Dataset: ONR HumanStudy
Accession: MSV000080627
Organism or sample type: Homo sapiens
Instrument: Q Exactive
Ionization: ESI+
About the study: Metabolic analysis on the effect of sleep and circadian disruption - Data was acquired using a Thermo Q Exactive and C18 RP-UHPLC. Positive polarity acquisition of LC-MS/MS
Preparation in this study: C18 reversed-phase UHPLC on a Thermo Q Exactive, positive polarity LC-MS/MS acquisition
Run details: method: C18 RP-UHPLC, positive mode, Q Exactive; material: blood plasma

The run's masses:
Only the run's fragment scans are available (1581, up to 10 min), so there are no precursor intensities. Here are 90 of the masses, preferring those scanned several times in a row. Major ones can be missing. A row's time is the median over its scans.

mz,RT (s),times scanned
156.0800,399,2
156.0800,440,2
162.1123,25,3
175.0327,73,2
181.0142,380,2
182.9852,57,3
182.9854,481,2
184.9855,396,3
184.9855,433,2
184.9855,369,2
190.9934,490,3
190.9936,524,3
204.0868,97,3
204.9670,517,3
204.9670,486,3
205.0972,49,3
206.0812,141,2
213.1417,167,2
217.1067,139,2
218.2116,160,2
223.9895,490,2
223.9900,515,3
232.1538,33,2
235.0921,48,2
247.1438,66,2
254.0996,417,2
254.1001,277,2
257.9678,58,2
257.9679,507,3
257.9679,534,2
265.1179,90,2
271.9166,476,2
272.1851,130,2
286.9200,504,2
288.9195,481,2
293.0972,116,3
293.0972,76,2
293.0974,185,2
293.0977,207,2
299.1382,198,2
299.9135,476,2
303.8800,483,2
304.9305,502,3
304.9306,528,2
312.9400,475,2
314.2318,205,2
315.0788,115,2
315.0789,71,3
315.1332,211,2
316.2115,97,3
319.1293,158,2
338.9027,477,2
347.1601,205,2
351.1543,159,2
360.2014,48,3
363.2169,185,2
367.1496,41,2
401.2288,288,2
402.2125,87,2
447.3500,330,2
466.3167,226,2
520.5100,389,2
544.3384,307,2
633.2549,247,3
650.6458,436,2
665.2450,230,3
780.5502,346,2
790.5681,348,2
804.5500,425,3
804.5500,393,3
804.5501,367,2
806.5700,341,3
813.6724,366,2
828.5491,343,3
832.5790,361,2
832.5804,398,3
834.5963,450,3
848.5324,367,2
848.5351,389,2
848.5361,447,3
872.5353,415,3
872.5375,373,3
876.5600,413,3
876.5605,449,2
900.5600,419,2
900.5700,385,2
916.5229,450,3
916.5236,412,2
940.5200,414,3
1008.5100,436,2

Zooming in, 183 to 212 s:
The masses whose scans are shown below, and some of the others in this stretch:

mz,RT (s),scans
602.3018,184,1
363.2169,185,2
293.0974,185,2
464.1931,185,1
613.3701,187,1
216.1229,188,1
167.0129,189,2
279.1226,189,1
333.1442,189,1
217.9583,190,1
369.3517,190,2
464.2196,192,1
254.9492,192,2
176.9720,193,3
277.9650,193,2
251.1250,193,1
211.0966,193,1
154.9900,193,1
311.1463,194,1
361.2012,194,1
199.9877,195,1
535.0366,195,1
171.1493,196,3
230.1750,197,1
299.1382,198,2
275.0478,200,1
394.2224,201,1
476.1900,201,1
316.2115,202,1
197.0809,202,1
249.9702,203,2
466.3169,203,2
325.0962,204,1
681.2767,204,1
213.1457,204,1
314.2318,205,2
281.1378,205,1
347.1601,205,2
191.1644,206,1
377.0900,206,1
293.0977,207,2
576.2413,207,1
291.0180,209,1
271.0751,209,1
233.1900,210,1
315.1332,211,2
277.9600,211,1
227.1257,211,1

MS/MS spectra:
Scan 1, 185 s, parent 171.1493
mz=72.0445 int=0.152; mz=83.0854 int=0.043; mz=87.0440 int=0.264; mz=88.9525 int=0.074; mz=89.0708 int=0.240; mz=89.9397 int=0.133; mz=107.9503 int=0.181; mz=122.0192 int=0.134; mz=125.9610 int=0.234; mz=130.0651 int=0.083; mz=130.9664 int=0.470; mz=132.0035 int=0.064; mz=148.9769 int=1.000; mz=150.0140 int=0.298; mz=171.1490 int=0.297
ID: Ion formula probably C9H19N2O+. Some main peaks are unassigned, so the spectrum may be mixed.

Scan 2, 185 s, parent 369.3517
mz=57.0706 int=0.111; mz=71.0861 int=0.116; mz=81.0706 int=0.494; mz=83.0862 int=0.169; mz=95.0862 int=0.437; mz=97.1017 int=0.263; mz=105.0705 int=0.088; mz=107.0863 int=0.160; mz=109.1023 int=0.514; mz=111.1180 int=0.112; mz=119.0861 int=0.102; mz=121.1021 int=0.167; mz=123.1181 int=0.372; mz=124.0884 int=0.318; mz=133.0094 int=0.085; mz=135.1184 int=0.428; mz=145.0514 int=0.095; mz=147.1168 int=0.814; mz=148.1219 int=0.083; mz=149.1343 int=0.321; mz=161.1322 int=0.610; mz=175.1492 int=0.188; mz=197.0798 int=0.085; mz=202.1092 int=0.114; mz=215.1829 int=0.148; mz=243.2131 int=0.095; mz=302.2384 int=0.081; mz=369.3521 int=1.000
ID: Tentatively 5-beta-cholestan-3-beta,6-beta-diol, CC(C)CCCC(C)C1CCC2C3CC(O)C4CC(O)CCC4(C)C3CCC12C or a related isomer (C27H48O2, [M+H-2H2O]+). Likely class: Steroids and steroid derivatives.
Annotated peaks:
- 57.0706 = C4H9+
- 71.0861 = C5H11+
- 81.0706 = C6H9+
- 83.0862 = C6H11+
- 95.0862 = C7H11+
- 97.1017 = C7H13+
- 105.0705 = C8H9+
- 107.0863 = C8H11+
- 119.0861 = C9H11+
- 121.1021 = C9H13+
- 147.1168 = C11H15+
- 161.1322 = C12H17+
- 369.3521 = precursor

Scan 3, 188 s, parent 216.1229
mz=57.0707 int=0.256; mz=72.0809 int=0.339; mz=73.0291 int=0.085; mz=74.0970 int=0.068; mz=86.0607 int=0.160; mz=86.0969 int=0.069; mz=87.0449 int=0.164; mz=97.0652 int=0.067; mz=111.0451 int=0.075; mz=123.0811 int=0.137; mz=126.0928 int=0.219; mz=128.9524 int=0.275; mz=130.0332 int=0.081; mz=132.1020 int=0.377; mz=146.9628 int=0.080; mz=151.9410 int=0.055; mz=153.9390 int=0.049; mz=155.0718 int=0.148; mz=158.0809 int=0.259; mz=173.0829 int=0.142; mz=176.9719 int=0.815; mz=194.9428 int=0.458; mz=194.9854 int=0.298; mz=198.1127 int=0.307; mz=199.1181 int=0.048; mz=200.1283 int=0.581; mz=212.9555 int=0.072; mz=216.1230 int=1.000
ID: Ion formula probably C10H18NO4+.

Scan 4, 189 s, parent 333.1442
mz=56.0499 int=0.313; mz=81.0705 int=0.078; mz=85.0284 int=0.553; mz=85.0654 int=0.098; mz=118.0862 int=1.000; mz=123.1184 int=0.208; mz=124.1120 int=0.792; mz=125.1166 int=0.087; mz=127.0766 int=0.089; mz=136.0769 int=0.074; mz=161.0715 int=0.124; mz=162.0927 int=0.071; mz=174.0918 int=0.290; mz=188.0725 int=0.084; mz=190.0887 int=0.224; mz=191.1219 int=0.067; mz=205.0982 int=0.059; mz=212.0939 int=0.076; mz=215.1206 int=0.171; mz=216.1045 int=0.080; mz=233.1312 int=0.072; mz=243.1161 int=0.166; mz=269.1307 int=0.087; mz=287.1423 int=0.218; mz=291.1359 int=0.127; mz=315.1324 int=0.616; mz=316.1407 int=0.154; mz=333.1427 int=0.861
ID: Ion formula probably C17H21N2O5+. This ion alone may not settle the call.
Annotated peaks:
- 56.0499 = C3H6N+
- 81.0705 = C6H9+
- 85.0284 = C4H5O2+
- 85.0654 = C5H9O+
- 118.0862 = C5H12NO2+
- 124.1120 = C8H14N+
- 161.0715 = C9H9N2O+
- 174.0918 = C11H12NO+
- 205.0982 = C11H13N2O2+
- 315.1324 = C17H19N2O4+ (H2O lost)
- 316.1407 = C17H20N2O4+•
- 333.1427 = precursor

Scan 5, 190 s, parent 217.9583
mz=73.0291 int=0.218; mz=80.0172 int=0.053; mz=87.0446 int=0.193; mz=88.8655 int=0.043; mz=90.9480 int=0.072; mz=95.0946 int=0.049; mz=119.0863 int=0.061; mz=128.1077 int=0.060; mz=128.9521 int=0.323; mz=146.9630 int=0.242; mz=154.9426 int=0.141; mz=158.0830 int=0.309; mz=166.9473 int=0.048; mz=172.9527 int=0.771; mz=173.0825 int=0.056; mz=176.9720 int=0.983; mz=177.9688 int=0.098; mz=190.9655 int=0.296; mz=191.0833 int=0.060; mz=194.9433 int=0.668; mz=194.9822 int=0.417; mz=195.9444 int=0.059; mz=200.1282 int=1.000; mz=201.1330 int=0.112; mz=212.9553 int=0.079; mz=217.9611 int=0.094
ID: Likely inorganic or metal-containing ion.

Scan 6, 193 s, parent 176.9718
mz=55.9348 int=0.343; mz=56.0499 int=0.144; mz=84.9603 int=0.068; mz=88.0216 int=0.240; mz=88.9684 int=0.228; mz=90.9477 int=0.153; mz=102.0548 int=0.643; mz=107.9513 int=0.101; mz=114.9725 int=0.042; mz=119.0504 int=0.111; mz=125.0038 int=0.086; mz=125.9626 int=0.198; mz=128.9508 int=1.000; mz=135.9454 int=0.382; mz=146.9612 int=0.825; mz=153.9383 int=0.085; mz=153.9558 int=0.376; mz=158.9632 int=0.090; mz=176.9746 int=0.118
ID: Likely inorganic or metal-containing ion.

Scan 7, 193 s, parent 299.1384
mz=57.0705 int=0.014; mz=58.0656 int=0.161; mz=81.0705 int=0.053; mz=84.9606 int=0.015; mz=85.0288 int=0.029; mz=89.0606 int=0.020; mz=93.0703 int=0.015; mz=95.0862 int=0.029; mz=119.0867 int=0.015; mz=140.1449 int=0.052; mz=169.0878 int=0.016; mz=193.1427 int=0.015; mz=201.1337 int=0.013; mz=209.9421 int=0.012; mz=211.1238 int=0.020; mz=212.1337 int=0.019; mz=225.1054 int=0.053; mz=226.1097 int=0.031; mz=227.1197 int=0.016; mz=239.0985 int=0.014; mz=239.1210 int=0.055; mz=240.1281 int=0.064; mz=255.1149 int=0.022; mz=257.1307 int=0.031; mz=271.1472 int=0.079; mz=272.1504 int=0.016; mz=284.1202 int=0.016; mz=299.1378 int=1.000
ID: Ion formula probably C17H19N2O3+. A better scan would help confirm this.

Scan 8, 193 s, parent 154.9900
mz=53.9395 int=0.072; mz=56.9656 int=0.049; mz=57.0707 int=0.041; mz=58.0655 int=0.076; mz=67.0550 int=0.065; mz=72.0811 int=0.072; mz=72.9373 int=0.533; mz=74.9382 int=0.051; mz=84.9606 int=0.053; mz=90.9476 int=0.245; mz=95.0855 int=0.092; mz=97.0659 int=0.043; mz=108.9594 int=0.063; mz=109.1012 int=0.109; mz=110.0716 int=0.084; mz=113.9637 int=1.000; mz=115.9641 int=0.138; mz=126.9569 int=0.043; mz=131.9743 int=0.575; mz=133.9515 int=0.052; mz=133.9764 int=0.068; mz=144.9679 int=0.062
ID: Likely inorganic or metal-containing ion.

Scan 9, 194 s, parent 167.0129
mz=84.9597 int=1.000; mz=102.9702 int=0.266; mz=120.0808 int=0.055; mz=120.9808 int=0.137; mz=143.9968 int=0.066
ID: Likely inorganic or metal-containing ion.

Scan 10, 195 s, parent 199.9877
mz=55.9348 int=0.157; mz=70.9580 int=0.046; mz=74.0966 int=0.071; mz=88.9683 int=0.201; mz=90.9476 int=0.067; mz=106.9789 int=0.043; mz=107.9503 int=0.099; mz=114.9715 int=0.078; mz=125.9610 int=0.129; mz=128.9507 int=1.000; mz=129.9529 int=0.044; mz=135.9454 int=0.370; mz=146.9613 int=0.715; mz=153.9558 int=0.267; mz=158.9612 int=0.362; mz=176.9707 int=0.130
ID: Likely inorganic or metal-containing ion.

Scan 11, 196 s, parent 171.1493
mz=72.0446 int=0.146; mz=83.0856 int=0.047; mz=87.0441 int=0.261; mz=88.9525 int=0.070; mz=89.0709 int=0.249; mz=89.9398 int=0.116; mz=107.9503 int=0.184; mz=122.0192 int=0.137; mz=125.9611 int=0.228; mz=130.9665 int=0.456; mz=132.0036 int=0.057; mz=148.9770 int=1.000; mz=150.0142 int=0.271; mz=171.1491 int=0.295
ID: Ion formula probably C9H19N2O+. Some main peaks are unassigned, so the spectrum may be mixed.

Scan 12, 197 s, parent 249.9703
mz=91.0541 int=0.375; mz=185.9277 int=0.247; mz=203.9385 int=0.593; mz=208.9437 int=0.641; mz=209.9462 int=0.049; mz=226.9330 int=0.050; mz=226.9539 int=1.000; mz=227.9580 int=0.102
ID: Likely inorganic or metal-containing ion.

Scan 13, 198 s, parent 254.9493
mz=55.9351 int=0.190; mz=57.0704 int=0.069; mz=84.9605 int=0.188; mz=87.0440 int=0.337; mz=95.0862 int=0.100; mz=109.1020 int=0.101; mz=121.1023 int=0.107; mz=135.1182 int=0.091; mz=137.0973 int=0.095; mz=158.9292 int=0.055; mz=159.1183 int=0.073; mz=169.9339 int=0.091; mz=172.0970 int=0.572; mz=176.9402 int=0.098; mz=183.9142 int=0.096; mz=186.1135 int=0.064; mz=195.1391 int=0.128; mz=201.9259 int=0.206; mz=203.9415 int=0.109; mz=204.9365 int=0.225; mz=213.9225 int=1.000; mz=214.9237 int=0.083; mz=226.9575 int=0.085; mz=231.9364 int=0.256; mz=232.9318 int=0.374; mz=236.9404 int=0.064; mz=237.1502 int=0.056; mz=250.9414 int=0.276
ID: Likely inorganic or metal-containing ion. A better scan would help confirm this.

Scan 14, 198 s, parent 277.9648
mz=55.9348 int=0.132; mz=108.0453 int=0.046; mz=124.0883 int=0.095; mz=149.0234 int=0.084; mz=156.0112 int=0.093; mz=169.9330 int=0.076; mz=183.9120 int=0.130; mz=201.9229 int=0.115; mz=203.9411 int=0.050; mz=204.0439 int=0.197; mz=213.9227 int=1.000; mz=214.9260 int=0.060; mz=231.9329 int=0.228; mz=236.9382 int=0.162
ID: Likely inorganic or metal-containing ion.

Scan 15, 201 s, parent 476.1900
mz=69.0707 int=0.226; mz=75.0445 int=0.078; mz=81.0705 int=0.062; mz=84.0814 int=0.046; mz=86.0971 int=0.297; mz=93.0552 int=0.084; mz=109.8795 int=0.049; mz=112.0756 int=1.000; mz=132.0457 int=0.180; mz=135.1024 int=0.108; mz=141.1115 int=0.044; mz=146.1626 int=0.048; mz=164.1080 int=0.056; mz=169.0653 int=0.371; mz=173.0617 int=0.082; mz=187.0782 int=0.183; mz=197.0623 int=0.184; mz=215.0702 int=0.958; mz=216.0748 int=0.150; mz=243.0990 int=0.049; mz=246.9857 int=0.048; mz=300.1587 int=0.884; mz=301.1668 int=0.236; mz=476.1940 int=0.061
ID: Likely formula C24H29NO9 ([M+H]+, ion C24H30NO9+).
Annotated peaks:
- 69.0707 = C5H9+
- 75.0445 = C3H7O2+
- 81.0705 = C6H9+
- 84.0814 = C5H10N+
- 86.0971 = C5H12N+
- 93.0552 = C3H9O3+
- 112.0756 = C6H10NO+
- 135.1024 = C6H15O3+
- 169.0653 = C12H9O+
- 215.0702 = C13H11O3+
- 300.1587 = C18H22NO3+
- 301.1668 = C18H23NO3+•
- 476.1940 = precursor

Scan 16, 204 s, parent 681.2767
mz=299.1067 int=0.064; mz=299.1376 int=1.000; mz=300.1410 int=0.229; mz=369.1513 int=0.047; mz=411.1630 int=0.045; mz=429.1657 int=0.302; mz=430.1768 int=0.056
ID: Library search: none. Tentative formulas, best first: C37H42N2NaO9+ 0.11.

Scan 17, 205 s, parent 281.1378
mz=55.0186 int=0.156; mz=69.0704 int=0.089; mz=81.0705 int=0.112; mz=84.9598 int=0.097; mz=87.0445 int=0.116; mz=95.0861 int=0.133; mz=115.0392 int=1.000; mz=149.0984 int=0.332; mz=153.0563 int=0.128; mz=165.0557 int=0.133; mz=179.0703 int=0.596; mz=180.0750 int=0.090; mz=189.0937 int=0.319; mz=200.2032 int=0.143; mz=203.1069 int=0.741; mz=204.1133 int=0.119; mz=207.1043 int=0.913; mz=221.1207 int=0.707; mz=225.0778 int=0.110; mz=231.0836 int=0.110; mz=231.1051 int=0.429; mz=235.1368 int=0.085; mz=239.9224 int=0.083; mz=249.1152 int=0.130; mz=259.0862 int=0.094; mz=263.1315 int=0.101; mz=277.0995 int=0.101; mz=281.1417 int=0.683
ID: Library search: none. No formula scored well. By mass alone: 115.0392 C5H7O3+, 95.0861 C7H11+, 87.0445 C4H7O2+, 81.0705 C6H9+, 69.0704 C5H9+, 55.0186 C3H3O+.

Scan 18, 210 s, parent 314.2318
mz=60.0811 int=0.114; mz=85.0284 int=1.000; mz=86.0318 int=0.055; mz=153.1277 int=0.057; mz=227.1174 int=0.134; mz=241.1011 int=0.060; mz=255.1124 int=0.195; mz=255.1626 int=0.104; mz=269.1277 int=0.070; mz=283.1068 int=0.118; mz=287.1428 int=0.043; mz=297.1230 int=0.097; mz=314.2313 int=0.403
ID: The ion is C17H32NO4+. Likely class: Fatty Acyls. A better scan would help confirm this.
Annotated peaks:
- 60.0811 = C3H10N+
- 85.0284 = C4H5O2+
- 153.1277 = C10H17O+
- 314.2313 = precursor

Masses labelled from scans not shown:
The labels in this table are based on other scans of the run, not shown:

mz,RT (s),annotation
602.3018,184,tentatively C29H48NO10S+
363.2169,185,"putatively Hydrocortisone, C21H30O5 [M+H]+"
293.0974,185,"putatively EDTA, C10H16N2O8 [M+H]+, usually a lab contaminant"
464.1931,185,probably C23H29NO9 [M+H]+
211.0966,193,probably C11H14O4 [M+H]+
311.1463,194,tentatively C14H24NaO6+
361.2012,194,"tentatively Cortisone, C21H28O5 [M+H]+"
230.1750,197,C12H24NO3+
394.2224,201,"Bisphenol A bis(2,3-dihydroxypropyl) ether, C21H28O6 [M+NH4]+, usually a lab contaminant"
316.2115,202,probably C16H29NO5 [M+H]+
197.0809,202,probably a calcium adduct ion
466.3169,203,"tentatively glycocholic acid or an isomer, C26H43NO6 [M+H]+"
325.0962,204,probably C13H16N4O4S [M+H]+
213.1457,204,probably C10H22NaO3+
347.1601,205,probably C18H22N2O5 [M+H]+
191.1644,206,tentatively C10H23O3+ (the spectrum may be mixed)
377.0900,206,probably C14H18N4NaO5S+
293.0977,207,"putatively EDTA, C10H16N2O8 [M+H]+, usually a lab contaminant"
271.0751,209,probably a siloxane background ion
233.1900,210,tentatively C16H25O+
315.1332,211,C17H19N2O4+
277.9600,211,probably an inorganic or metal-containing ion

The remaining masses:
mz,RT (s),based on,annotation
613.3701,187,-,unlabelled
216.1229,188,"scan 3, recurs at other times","tentatively C10H18NO4+ (perhaps background, or a peak's tail)"
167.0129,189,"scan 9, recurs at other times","probably an inorganic or metal-containing ion (perhaps background, or a peak's tail)"
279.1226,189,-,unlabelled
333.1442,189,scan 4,tentatively C17H21N2O5+
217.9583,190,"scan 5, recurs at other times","probably an inorganic or metal-containing ion (perhaps background, or a peak's tail)"
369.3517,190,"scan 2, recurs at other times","tentatively 5-beta-cholestan-3-beta,6-beta-diol or an isomer, C27H48O2 [M+H-2H2O]+ (perhaps background, or a peak's tail)"
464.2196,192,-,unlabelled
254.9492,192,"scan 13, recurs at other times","probably an inorganic or metal-containing ion (perhaps background, or a peak's tail)"
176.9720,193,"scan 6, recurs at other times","probably an inorganic or metal-containing ion (perhaps background, or a peak's tail)"
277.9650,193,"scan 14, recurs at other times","probably an inorganic or metal-containing ion (perhaps background, or a peak's tail)"
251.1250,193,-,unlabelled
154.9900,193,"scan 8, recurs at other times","probably an inorganic or metal-containing ion (perhaps background, or a peak's tail)"
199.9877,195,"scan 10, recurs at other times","probably an inorganic or metal-containing ion (perhaps background, or a peak's tail)"
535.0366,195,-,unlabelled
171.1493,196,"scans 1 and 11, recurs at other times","tentatively C9H19N2O+ (the spectrum may be mixed) (perhaps background, or a peak's tail)"
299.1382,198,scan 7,tentatively C17H19N2O3+
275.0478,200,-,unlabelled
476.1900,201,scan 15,probably C24H29NO9 [M+H]+
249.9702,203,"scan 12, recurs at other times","probably an inorganic or metal-containing ion (perhaps background, or a peak's tail)"
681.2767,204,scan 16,unlabelled
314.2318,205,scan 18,probably C17H32NO4+
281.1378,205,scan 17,unlabelled
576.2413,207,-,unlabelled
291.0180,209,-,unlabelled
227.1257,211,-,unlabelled